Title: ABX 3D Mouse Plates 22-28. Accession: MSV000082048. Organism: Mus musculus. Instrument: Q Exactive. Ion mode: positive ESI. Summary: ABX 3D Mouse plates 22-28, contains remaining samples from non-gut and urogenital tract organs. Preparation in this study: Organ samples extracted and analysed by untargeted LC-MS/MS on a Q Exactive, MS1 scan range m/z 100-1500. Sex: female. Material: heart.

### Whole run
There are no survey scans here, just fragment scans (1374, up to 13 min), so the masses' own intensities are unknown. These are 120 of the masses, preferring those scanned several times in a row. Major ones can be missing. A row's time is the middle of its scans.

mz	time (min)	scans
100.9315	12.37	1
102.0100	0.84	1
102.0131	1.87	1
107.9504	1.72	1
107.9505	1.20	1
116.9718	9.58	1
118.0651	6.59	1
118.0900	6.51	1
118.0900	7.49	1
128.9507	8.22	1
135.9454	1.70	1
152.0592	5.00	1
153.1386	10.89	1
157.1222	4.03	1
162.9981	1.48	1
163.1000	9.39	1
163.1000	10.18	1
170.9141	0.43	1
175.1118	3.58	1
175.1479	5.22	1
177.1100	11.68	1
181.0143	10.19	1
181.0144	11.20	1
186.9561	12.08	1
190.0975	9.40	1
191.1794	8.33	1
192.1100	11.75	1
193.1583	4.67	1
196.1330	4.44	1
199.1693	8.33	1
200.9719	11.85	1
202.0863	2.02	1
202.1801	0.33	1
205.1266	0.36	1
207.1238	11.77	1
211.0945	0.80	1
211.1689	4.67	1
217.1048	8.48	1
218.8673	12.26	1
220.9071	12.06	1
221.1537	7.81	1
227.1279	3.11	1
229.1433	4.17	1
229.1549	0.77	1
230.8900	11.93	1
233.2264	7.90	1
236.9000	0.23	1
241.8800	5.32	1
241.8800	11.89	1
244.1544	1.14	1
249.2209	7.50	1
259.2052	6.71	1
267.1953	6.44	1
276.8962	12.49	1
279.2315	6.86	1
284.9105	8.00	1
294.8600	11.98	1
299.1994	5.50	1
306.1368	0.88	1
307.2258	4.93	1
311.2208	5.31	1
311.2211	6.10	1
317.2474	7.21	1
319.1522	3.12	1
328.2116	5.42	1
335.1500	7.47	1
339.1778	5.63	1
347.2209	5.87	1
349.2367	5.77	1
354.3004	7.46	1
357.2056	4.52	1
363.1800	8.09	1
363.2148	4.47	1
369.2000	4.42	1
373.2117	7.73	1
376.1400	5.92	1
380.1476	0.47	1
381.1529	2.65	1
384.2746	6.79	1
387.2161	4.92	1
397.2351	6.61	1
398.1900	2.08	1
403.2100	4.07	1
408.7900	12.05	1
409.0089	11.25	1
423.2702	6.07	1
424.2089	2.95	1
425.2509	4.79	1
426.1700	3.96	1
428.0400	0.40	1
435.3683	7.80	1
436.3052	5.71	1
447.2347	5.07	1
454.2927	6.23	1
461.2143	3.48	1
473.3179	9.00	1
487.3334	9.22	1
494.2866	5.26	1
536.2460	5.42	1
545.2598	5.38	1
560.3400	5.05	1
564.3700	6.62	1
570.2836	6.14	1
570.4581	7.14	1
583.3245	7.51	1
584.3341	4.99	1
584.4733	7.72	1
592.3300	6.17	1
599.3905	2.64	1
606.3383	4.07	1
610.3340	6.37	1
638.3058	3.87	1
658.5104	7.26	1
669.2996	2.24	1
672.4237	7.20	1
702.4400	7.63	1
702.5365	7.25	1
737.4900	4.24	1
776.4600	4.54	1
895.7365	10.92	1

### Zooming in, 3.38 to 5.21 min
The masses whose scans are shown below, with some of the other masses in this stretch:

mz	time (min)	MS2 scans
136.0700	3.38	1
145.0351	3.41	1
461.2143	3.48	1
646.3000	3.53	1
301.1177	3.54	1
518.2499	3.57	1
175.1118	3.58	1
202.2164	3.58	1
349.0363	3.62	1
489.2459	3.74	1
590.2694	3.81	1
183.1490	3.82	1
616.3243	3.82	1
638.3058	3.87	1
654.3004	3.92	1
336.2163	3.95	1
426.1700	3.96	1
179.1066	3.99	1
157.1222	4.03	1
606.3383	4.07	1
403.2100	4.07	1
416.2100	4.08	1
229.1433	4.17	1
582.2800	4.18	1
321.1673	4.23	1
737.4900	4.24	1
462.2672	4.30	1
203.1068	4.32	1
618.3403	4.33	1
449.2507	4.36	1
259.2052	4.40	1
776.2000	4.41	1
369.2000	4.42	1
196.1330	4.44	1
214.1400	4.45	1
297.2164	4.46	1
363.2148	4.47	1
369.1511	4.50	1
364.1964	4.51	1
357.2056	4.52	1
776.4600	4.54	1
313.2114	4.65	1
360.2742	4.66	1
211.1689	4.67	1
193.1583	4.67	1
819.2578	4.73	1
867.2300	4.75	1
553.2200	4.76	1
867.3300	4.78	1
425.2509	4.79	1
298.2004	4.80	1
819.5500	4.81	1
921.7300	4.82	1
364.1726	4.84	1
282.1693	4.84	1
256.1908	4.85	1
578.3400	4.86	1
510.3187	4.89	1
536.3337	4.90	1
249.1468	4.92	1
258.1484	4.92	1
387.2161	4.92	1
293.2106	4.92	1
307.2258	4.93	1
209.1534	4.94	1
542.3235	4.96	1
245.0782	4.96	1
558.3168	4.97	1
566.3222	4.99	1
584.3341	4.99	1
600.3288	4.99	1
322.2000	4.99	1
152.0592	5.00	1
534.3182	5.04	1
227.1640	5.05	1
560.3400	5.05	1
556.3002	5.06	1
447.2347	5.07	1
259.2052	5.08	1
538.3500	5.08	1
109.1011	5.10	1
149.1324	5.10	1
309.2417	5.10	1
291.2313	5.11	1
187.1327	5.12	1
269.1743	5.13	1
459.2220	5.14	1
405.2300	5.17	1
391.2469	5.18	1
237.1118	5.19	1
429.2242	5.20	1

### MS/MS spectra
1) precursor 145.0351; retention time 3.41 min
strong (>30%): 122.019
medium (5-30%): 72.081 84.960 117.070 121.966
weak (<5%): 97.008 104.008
No annotation.

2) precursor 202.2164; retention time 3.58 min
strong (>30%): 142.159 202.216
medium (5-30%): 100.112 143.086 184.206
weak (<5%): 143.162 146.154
C12H28NO+; most likely C12H27NO as [M+H]+. No structure assigned. Estimated probability 0.93.
Peak formulas, by exact mass: 202.216 = C12H28NO+ precursor; 184.206 = C12H26N+ (loss of H2O); 146.154 = C8H20NO+ (loss of C4H8); 142.159 = C9H20N+ (loss of C3H8O); 100.112 = C6H14N+
Chance of each structure for C12H27NO [M+H]+: 4-(dibutylamino)butan-2-ol, CCCCN(CCCC)CCC(C)O (in silico) (0.16); something else (0.84)

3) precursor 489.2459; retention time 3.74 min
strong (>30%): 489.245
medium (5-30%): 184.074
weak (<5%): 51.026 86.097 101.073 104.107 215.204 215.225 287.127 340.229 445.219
By mass alone: 104.107 C5H14NO+, 86.097 C5H12N+. Often a marker: 104.107 (choline); isomers are possible.

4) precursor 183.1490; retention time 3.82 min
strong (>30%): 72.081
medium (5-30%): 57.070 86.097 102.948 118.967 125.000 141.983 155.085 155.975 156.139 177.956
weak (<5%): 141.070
Composition C10H19N2O+; not identified further. Estimated probability 1.00.
Peak formulas, by exact mass: 156.139 = C9H18NO+ (loss of HCN); 86.097 = C5H12N+ (loss of C5H7NO); 72.081 = C4H10N+; 57.070 = C4H9+

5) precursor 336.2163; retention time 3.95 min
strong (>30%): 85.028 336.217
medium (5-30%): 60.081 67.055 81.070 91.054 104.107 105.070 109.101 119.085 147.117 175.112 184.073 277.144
Composition C19H30NO4+; not identified further. Estimated probability 1.00. Likely class: Fatty Acyls.
Peak formulas, by exact mass: 336.217 = C19H30NO4+ precursor; 277.144 = C16H21O4+ (loss of C3H9N); 175.112 = C12H15O+; 147.117 = C11H15+; 119.085 = C9H11+; 109.101 = C8H13+; 105.070 = C8H9+; 104.107 = C5H14NO+; 91.054 = C7H7+; 85.028 = C4H5O2+; 81.070 = C6H9+; 67.055 = C5H7+; 60.081 = C3H10N+

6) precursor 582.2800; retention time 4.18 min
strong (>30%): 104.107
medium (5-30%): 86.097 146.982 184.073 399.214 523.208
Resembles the [M+Na]+ spectrum of LPC O-16:1 (m/z 502.3268); the precursor differs by +O3S. Formula C24H50NO9PS, [M+Na]+. The scaffold is a hypothesis.
Peak formulas, by exact mass: 523.208 = C21H41NaO9PS+ (loss of C3H9N); 146.982 = C2H5NaO4P+; 104.107 = C5H14NO+; 86.097 = C5H12N+

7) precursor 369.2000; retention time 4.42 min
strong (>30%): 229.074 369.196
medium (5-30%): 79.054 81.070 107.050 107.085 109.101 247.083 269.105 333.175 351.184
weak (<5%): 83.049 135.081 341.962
By mass alone: 135.081 C9H11O+, 109.101 C8H13+, 107.085 C8H11+, 107.050 C7H7O+, 83.049 C5H7O+, 81.070 C6H9+, 79.054 C6H7+.

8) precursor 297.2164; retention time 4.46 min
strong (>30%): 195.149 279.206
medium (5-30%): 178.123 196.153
Composition C16H29N2O3+; not identified further. Estimated probability 0.97.
Peak formulas, by exact mass: 279.206 = C16H27N2O2+ (loss of H2O); 195.149 = C11H19N2O+; 178.123 = C11H16NO+

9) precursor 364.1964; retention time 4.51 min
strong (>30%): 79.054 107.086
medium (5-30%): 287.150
C16H30NO8+; most likely C16H26O8 as [M+NH4]+. No structure assigned. Estimated probability 0.98. Likely class: Carboxylic acids and derivatives.
Peak formulas, by exact mass: 287.150 = C14H23O6+ (loss of C2H7NO2); 107.086 = C8H11+; 79.054 = C6H7+
Chance of each structure for C16H26O8 [M+NH4]+: 3,6,8-triacetyloxyoctyl acetate, CC(=O)OCCC(CCC(CCOC(C)=O)OC(C)=O)OC(C)=O (0.20); [6-acetyloxy-2,5-bis(acetyloxymethyl)hexyl] acetate, CC(=O)OCC(CCC(COC(C)=O)COC(C)=O)COC(C)=O (0.08); 2,7,8-triacetyloxyoctyl acetate, CC(=O)OCC(CCCCC(COC(C)=O)OC(C)=O)OC(C)=O (0.04); (3,5,6-triacetyloxy-2-methylheptyl) acetate, CC(=O)OCC(C)C(CC(OC(C)=O)C(C)OC(C)=O)OC(C)=O (0.04); something else (0.64)

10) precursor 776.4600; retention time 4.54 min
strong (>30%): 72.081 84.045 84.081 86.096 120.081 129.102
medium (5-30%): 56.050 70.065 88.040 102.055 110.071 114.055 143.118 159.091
By mass alone: 159.091 C10H11N2+, 143.118 C7H15N2O+, 129.102 C6H13N2O+, 120.081 C8H10N+, 114.055 C5H8NO2+, 110.071 C5H8N3+, 102.055 C4H8NO2+, 88.040 C3H6NO2+, 86.096 C5H12N+, 84.081 C5H10N+, 84.045 C4H6NO+, 72.081 C4H10N+, 70.065 C4H8N+, 56.050 C3H6N+. Often a marker: 120.081 (phenylalanine immonium), 110.071 (histidine immonium), 84.081 (lysine or pipecolate immonium); isomers are possible.

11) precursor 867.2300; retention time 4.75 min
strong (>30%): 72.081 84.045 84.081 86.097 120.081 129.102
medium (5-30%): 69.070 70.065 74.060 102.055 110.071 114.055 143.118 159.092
By mass alone: 159.092 C10H11N2+, 129.102 C6H13N2O+, 120.081 C8H10N+, 114.055 C5H8NO2+, 110.071 C5H8N3+, 102.055 C4H8NO2+, 86.097 C5H12N+, 84.081 C5H10N+, 84.045 C4H6NO+, 74.060 C3H8NO+, 72.081 C4H10N+, 70.065 C4H8N+, 69.070 C5H9+. Often a marker: 120.081 (phenylalanine immonium), 110.071 (histidine immonium), 86.097 (leucine or isoleucine immonium); isomers are possible.

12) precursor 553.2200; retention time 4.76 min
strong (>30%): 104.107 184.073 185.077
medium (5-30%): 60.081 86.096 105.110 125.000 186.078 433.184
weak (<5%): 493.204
By mass alone: 104.107 C5H14NO+, 86.096 C5H12N+, 60.081 C3H10N+. Often a marker: 104.107 (choline); isomers are possible.

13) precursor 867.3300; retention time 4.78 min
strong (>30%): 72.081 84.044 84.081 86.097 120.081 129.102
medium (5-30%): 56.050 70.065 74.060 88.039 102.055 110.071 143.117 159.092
By mass alone: 159.092 C10H11N2+, 129.102 C6H13N2O+, 120.081 C8H10N+, 110.071 C5H8N3+, 102.055 C4H8NO2+, 88.039 C3H6NO2+, 86.097 C5H12N+, 84.081 C5H10N+, 84.044 C4H6NO+, 74.060 C3H8NO+, 72.081 C4H10N+, 70.065 C4H8N+, 56.050 C3H6N+. Often a marker: 120.081 (phenylalanine immonium), 110.071 (histidine immonium), 86.097 (leucine or isoleucine immonium); isomers are possible.

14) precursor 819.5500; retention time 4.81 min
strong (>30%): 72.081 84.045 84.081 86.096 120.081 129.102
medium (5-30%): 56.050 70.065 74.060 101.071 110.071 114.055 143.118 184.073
By mass alone: 143.118 C7H15N2O+, 129.102 C6H13N2O+, 120.081 C8H10N+, 114.055 C5H8NO2+, 110.071 C5H8N3+, 101.071 C4H9N2O+, 86.096 C5H12N+, 84.081 C5H10N+, 84.045 C4H6NO+, 74.060 C3H8NO+, 72.081 C4H10N+, 70.065 C4H8N+, 56.050 C3H6N+. Often a marker: 120.081 (phenylalanine immonium), 110.071 (histidine immonium), 84.081 (lysine or pipecolate immonium); isomers are possible.

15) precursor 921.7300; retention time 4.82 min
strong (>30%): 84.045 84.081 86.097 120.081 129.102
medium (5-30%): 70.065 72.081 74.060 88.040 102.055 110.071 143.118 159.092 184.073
By mass alone: 159.092 C10H11N2+, 143.118 C7H15N2O+, 129.102 C6H13N2O+, 120.081 C8H10N+, 110.071 C5H8N3+, 102.055 C4H8NO2+, 88.040 C3H6NO2+, 86.097 C5H12N+, 84.081 C5H10N+, 84.045 C4H6NO+, 74.060 C3H8NO+, 72.081 C4H10N+, 70.065 C4H8N+. Often a marker: 120.081 (phenylalanine immonium), 110.071 (histidine immonium), 84.081 (lysine or pipecolate immonium); isomers are possible.

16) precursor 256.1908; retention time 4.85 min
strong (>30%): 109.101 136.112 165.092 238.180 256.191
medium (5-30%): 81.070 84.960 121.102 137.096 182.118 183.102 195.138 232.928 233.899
Composition C14H26NO3+; not identified further. Estimated probability 0.99.
Peak formulas, by exact mass: 256.191 = C14H26NO3+ precursor; 238.180 = C14H24NO2+ (loss of H2O); 195.138 = C12H19O2+ (loss of C2H7NO); 183.102 = C10H15O3+ (loss of C4H11N); 182.118 = C10H16NO2+ (loss of C4H10O); 137.096 = C9H13O+; 136.112 = C9H14N+; 121.102 = C9H13+; 109.101 = C8H13+; 81.070 = C6H9+

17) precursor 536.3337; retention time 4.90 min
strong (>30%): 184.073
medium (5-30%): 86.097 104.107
Tentatively the lipid LPC 18:2;O (C26H50NO8P, [M+H]+). Estimated probability 0.95.
Peak formulas, by exact mass: 184.073 = C5H15NO4P+; 104.107 = C5H14NO+; 86.097 = C5H12N+

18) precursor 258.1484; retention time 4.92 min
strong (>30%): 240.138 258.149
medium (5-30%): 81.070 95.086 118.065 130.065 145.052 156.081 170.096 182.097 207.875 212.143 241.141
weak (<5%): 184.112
C16H20NO2+; most likely C16H19NO2 as [M+H]+. No structure assigned. Estimated probability 0.82.
Peak formulas, by exact mass: 258.149 = C16H20NO2+ precursor; 240.138 = C16H18NO+ (loss of H2O); 212.143 = C15H18N+ (loss of CH2O2); 184.112 = C13H14N+ (loss of C3H6O2); 182.097 = C13H12N+ (loss of C3H8O2); 170.096 = C12H12N+ (loss of C4H8O2); 156.081 = C11H10N+; 130.065 = C9H8N+; 118.065 = C8H8N+; 95.086 = C7H11+; 81.070 = C6H9+

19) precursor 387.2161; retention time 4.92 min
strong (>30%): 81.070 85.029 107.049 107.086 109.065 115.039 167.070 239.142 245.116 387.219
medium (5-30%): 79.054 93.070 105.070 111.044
Composition C23H31O5+; not identified further. Estimated probability 1.00.
Peak formulas, by exact mass: 387.219 = C23H31O5+ precursor; 245.116 = C15H17O3+; 239.142 = C17H19O+; 167.070 = C9H11O3+; 115.039 = C5H7O3+; 111.044 = C6H7O2+; 109.065 = C7H9O+; 107.086 = C8H11+; 107.049 = C7H7O+; 105.070 = C8H9+; 93.070 = C7H9+; 85.029 = C4H5O2+; 81.070 = C6H9+; 79.054 = C6H7+

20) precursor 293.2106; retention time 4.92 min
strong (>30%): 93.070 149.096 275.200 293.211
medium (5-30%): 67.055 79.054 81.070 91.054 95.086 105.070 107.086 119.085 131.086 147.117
Composition C18H29O3+; not identified further. Estimated probability 1.00. Likely class: Fatty Acyls.
Peak formulas, by exact mass: 293.211 = C18H29O3+ precursor; 275.200 = C18H27O2+ (loss of H2O); 149.096 = C10H13O+; 147.117 = C11H15+; 131.086 = C10H11+; 119.085 = C9H11+; 107.086 = C8H11+; 105.070 = C8H9+; 95.086 = C7H11+; 93.070 = C7H9+; 91.054 = C7H7+; 81.070 = C6H9+; 79.054 = C6H7+; 67.055 = C5H7+

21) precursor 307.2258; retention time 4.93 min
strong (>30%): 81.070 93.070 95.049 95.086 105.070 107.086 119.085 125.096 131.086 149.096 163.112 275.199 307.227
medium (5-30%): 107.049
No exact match. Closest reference: FA 18:3;O2 ([M+H-H2O]+ 293.2111), shifted by +14.0157 (+CH2). That gives C19H31O3+. Likely change: one more CH2 (methylated form or homolog). The link is tentative.
Peak formulas, by exact mass: 307.227 = C19H31O3+ precursor; 275.199 = C18H27O2+ (loss of CH4O); 163.112 = C11H15O+; 149.096 = C10H13O+; 131.086 = C10H11+; 125.096 = C8H13O+; 119.085 = C9H11+; 107.086 = C8H11+; 107.049 = C7H7O+; 105.070 = C8H9+; 95.086 = C7H11+; 95.049 = C6H7O+; 93.070 = C7H9+; 81.070 = C6H9+

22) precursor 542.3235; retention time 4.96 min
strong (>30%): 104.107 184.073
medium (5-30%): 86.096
Fragments are those of a lysophosphatidylcholine. Mass fits LPC 20:5, C28H48NO7P, as [M+H]+.
Peak formulas, by exact mass: 184.073 = C5H15NO4P+; 104.107 = C5H14NO+; 86.096 = C5H12N+

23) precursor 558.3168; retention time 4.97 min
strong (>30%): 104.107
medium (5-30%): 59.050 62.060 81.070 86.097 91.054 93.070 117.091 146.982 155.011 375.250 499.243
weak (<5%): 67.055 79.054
Elutes with scan 17, and the two masses fit one molecule, C26H50NO8P, as [M+H]+ there and [M+Na]+ here. The ion is then C26H50NNaO8P+.
Peak formulas, by exact mass: 499.243 = C23H41NaO8P+ (loss of C3H9N); 375.250 = C21H36NaO4+; 146.982 = C2H5NaO4P+; 117.091 = C6H13O2+; 104.107 = C5H14NO+; 93.070 = C7H9+; 91.054 = C7H7+; 86.097 = C5H12N+; 81.070 = C6H9+; 79.054 = C6H7+; 67.055 = C5H7+; 62.060 = C2H8NO+; 59.050 = C3H7O+

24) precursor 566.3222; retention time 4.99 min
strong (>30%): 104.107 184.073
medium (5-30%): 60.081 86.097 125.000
Composition C28H50NNaO7P+; not identified further. Estimated probability 0.98. Likely class: Glycerophospholipids.
Peak formulas, by exact mass: 104.107 = C5H14NO+; 86.097 = C5H12N+; 60.081 = C3H10N+

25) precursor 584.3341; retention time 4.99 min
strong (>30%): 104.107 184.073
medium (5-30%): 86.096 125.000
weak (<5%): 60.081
Tentatively the lipid LPC 22:6;O (C30H50NO8P, [M+H]+). Estimated probability 0.58.
Peak formulas, by exact mass: 184.073 = C5H15NO4P+; 125.000 = C2H6O4P+; 104.107 = C5H14NO+; 86.096 = C5H12N+; 60.081 = C3H10N+

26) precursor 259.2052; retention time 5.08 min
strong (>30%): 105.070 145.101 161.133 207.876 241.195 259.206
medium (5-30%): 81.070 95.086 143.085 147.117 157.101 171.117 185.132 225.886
Composition C18H27O+; not identified further. Estimated probability 1.00. Likely class: Fatty Acyls.
Peak formulas, by exact mass: 259.206 = C18H27O+ precursor; 241.195 = C18H25+ (loss of H2O); 185.132 = C14H17+ (loss of C4H10O); 171.117 = C13H15+ (loss of C5H12O); 161.133 = C12H17+ (loss of C6H10O); 157.101 = C12H13+; 147.117 = C11H15+; 145.101 = C11H13+; 143.085 = C11H11+; 105.070 = C8H9+; 95.086 = C7H11+; 81.070 = C6H9+

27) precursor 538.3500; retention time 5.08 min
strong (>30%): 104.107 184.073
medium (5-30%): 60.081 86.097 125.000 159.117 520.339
Lipid LPC 18:1;O (C26H52NO8P, [M+H]+); chains and positions are not fixed. Estimated probability 0.91.
Peak formulas, by exact mass: 520.339 = C26H51NO7P+ (loss of H2O); 184.073 = C5H15NO4P+; 159.117 = C12H15+; 125.000 = C2H6O4P+; 104.107 = C5H14NO+; 86.097 = C5H12N+; 60.081 = C3H10N+

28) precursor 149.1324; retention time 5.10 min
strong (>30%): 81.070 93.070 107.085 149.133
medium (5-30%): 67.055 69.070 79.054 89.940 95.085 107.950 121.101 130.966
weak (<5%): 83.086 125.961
Composition C11H17+; not identified further. Estimated probability 1.00.
Peak formulas, by exact mass: 149.133 = C11H17+ precursor; 121.101 = C9H13+ (loss of C2H4); 107.085 = C8H11+ (loss of C3H6); 95.085 = C7H11+ (loss of C4H6); 93.070 = C7H9+ (loss of C4H8); 83.086 = C6H11+ (loss of C5H6); 81.070 = C6H9+ (loss of C5H8); 79.054 = C6H7+ (loss of C5H10); 69.070 = C5H9+ (loss of C6H8); 67.055 = C5H7+ (loss of C6H10)

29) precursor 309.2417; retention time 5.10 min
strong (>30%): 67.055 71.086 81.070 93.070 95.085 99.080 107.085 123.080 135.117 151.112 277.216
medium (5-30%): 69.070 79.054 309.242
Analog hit: FA 18:3;O | [M+H]+ | delta +14.0157 | +CH2. Formula C19H32O3, [M+H]+. Most simply one more CH2 (methylated form or homolog), position undetermined. The formula is firmer than the structure.
Peak formulas, by exact mass: 309.242 = C19H33O3+ precursor; 277.216 = C18H29O2+ (loss of CH4O); 151.112 = C10H15O+; 135.117 = C10H15+; 123.080 = C8H11O+; 107.085 = C8H11+; 99.080 = C6H11O+; 95.085 = C7H11+; 93.070 = C7H9+; 81.070 = C6H9+; 79.054 = C6H7+; 71.086 = C5H11+; 69.070 = C5H9+; 67.055 = C5H7+

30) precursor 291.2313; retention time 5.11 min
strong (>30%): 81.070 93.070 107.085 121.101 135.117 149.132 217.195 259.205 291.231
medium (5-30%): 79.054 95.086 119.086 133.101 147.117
Comes out with scan 29, and the two masses fit one molecule, C19H32O3, as [M+H]+ there and [M+H-H2O]+ here. That would make the ion C19H31O2+.
Peak formulas, by exact mass: 291.231 = C19H31O2+ precursor; 259.205 = C18H27O+ (loss of CH4O); 217.195 = C16H25+ (loss of C3H6O2); 149.132 = C11H17+; 147.117 = C11H15+; 135.117 = C10H15+; 133.101 = C10H13+; 121.101 = C9H13+; 119.086 = C9H11+; 107.085 = C8H11+; 95.086 = C7H11+; 93.070 = C7H9+; 81.070 = C6H9+; 79.054 = C6H7+

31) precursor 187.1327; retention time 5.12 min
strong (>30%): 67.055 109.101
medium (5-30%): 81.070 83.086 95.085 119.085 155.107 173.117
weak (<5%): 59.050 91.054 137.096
C10H19O3+; most likely C10H18O3 as [M+H]+. No structure assigned. Estimated probability 0.99.
Peak formulas, by exact mass: 173.117 = C9H17O3+ (loss of CH2); 155.107 = C9H15O2+ (loss of CH4O); 137.096 = C9H13O+; 119.085 = C9H11+; 109.101 = C8H13+ (loss of C2H6O3); 95.085 = C7H11+ (loss of C3H8O3); 91.054 = C7H7+; 83.086 = C6H11+; 81.070 = C6H9+; 67.055 = C5H7+; 59.050 = C3H7O+
Chance of each structure for C10H18O3 [M+H]+: Methyl 9-oxononanoate, COC(=O)CCCCCCCC=O (0.18); something else (0.82)

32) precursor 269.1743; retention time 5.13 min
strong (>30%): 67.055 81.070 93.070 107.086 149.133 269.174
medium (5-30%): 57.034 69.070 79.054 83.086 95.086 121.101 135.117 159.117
Composition C15H25O4+; not identified further. Estimated probability 1.00.
Peak formulas, by exact mass: 269.174 = C15H25O4+ precursor; 159.117 = C12H15+; 149.133 = C11H17+; 135.117 = C10H15+; 121.101 = C9H13+; 107.086 = C8H11+; 95.086 = C7H11+; 93.070 = C7H9+; 83.086 = C6H11+; 81.070 = C6H9+; 79.054 = C6H7+; 69.070 = C5H9+; 67.055 = C5H7+; 57.034 = C3H5O+

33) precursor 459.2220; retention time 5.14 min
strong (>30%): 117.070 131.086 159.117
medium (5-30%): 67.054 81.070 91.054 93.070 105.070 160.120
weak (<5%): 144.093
Best ion formula, uncertain: C22H35O10+. Estimated probability 0.62.
Peak formulas, by exact mass: 159.117 = C12H15+; 131.086 = C10H11+; 117.070 = C9H9+; 105.070 = C8H9+; 93.070 = C7H9+; 91.054 = C7H7+; 81.070 = C6H9+; 67.054 = C5H7+

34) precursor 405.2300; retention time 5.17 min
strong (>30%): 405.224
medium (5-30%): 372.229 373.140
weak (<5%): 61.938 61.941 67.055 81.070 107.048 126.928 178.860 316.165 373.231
By mass alone: 81.070 C6H9+, 67.055 C5H7+.

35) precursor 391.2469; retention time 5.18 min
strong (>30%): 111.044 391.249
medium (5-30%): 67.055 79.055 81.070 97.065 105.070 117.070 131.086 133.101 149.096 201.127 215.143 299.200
Composition C23H35O5+; not identified further. Estimated probability 0.99.
Peak formulas, by exact mass: 391.249 = C23H35O5+ precursor; 299.200 = C20H27O2+ (loss of C3H8O3); 215.143 = C15H19O+; 201.127 = C14H17O+; 149.096 = C10H13O+; 133.101 = C10H13+; 131.086 = C10H11+; 117.070 = C9H9+; 111.044 = C6H7O2+; 105.070 = C8H9+; 97.065 = C6H9O+; 81.070 = C6H9+; 79.055 = C6H7+; 67.055 = C5H7+

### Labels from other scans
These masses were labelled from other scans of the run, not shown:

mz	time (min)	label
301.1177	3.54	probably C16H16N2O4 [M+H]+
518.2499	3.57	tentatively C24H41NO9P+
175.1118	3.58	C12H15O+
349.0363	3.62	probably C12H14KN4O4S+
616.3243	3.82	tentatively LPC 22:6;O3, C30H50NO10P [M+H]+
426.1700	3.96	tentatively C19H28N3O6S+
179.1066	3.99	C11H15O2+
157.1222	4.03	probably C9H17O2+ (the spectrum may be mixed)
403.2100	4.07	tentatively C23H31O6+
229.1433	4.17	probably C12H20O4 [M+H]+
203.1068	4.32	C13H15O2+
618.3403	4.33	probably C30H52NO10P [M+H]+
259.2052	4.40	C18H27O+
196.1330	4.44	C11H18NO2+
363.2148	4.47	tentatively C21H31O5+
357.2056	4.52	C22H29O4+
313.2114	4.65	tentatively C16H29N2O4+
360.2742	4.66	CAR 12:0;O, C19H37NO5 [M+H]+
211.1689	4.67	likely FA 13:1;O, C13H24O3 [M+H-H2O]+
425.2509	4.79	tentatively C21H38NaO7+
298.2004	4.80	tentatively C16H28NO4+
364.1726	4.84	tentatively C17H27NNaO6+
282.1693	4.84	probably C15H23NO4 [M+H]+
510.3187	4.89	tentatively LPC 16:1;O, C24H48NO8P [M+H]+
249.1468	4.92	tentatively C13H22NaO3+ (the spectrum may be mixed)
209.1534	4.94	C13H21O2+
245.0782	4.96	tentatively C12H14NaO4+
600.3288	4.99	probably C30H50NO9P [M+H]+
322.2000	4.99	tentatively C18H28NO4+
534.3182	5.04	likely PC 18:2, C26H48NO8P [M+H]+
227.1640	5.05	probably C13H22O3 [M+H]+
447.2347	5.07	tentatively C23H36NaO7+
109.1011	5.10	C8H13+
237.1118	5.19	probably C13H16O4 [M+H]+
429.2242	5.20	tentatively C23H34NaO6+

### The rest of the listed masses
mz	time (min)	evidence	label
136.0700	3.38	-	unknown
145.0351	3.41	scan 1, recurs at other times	unknown (perhaps background, or a peak's tail)
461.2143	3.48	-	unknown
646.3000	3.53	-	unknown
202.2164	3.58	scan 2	probably C12H27NO [M+H]+
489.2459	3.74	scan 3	unknown
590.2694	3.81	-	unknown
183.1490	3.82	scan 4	C10H19N2O+
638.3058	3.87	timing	probably [M+Na]+ of the molecule that gives 616.3243 (tentatively LPC 22:6;O3)
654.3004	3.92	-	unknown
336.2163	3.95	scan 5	C19H30NO4+
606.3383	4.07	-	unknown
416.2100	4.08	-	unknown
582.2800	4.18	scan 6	probably C24H50NO9PS [M+Na]+
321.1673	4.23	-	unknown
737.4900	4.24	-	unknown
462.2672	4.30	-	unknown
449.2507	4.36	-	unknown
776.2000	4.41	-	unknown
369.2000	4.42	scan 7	unknown
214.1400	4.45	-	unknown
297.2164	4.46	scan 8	C16H29N2O3+
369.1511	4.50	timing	probably [M+Na]+ of the molecule that gives 364.1964 (C16H26O8)
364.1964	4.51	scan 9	probably C16H26O8 [M+NH4]+
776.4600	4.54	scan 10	unknown
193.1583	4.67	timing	probably [M+H-2H2O]+ of the molecule that gives 211.1689 (likely FA 13:1;O)
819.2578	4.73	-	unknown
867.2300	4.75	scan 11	unknown
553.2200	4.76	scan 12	unknown
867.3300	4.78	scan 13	unknown
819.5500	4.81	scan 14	unknown
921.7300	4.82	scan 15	unknown
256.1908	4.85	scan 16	C14H26NO3+
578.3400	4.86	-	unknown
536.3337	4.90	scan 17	tentatively LPC 18:2;O, C26H50NO8P [M+H]+
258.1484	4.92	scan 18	probably C16H19NO2 [M+H]+
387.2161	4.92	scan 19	C23H31O5+
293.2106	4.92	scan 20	C18H29O3+
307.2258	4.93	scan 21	C19H31O3+
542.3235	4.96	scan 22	LPC 20:5, C28H48NO7P [M+H]+
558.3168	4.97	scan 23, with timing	probably [M+Na]+ of the molecule that gives 536.3337 (tentatively LPC 18:2;O)
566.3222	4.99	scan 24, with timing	C28H50NNaO7P+, though it may just be [M+H-H2O]+ of the molecule that gives 584.3341 (tentatively LPC 22:6;O)
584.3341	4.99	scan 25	tentatively LPC 22:6;O, C30H50NO8P [M+H]+
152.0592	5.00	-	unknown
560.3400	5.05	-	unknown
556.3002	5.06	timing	probably [M+Na]+ of the molecule that gives 534.3182 (likely PC 18:2)
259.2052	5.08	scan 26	C18H27O+
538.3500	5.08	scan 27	LPC 18:1;O, C26H52NO8P [M+H]+
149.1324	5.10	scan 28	C11H17+
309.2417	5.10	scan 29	probably C19H32O3 [M+H]+
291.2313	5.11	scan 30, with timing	probably [M+H-H2O]+ of the molecule that gives 309.2417 (C19H32O3)
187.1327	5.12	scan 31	probably C10H18O3 [M+H]+
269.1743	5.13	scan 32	C15H25O4+
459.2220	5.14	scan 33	tentatively C22H35O10+
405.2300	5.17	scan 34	unknown
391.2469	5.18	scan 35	C23H35O5+

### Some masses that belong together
- At 3.82 min, 2 masses probably come from one molecule, tentatively LPC 22:6;O3 (C30H50NO10P): 616.3243 [M+H]+ and 638.3058 [M+Na]+.
- At 4.51 min, 2 masses probably come from one molecule, C16H26O8: 364.1964 [M+NH4]+ and 369.1511 [M+Na]+.
- At 4.67 min, 2 masses probably come from one molecule, likely FA 13:1;O (C13H24O3): 211.1689 [M+H-H2O]+ and 193.1583 [M+H-2H2O]+.
- At 4.90 min, 2 masses probably come from one molecule, tentatively LPC 18:2;O (C26H50NO8P): 536.3337 [M+H]+ and 558.3168 [M+Na]+.
- At 5.04 min, 2 masses probably come from one molecule, likely PC 18:2 (C26H48NO8P): 534.3182 [M+H]+ and 556.3002 [M+Na]+.
- At 5.10 min, 2 masses probably come from one molecule, C19H32O3: 309.2417 [M+H]+ and 291.2313 [M+H-H2O]+.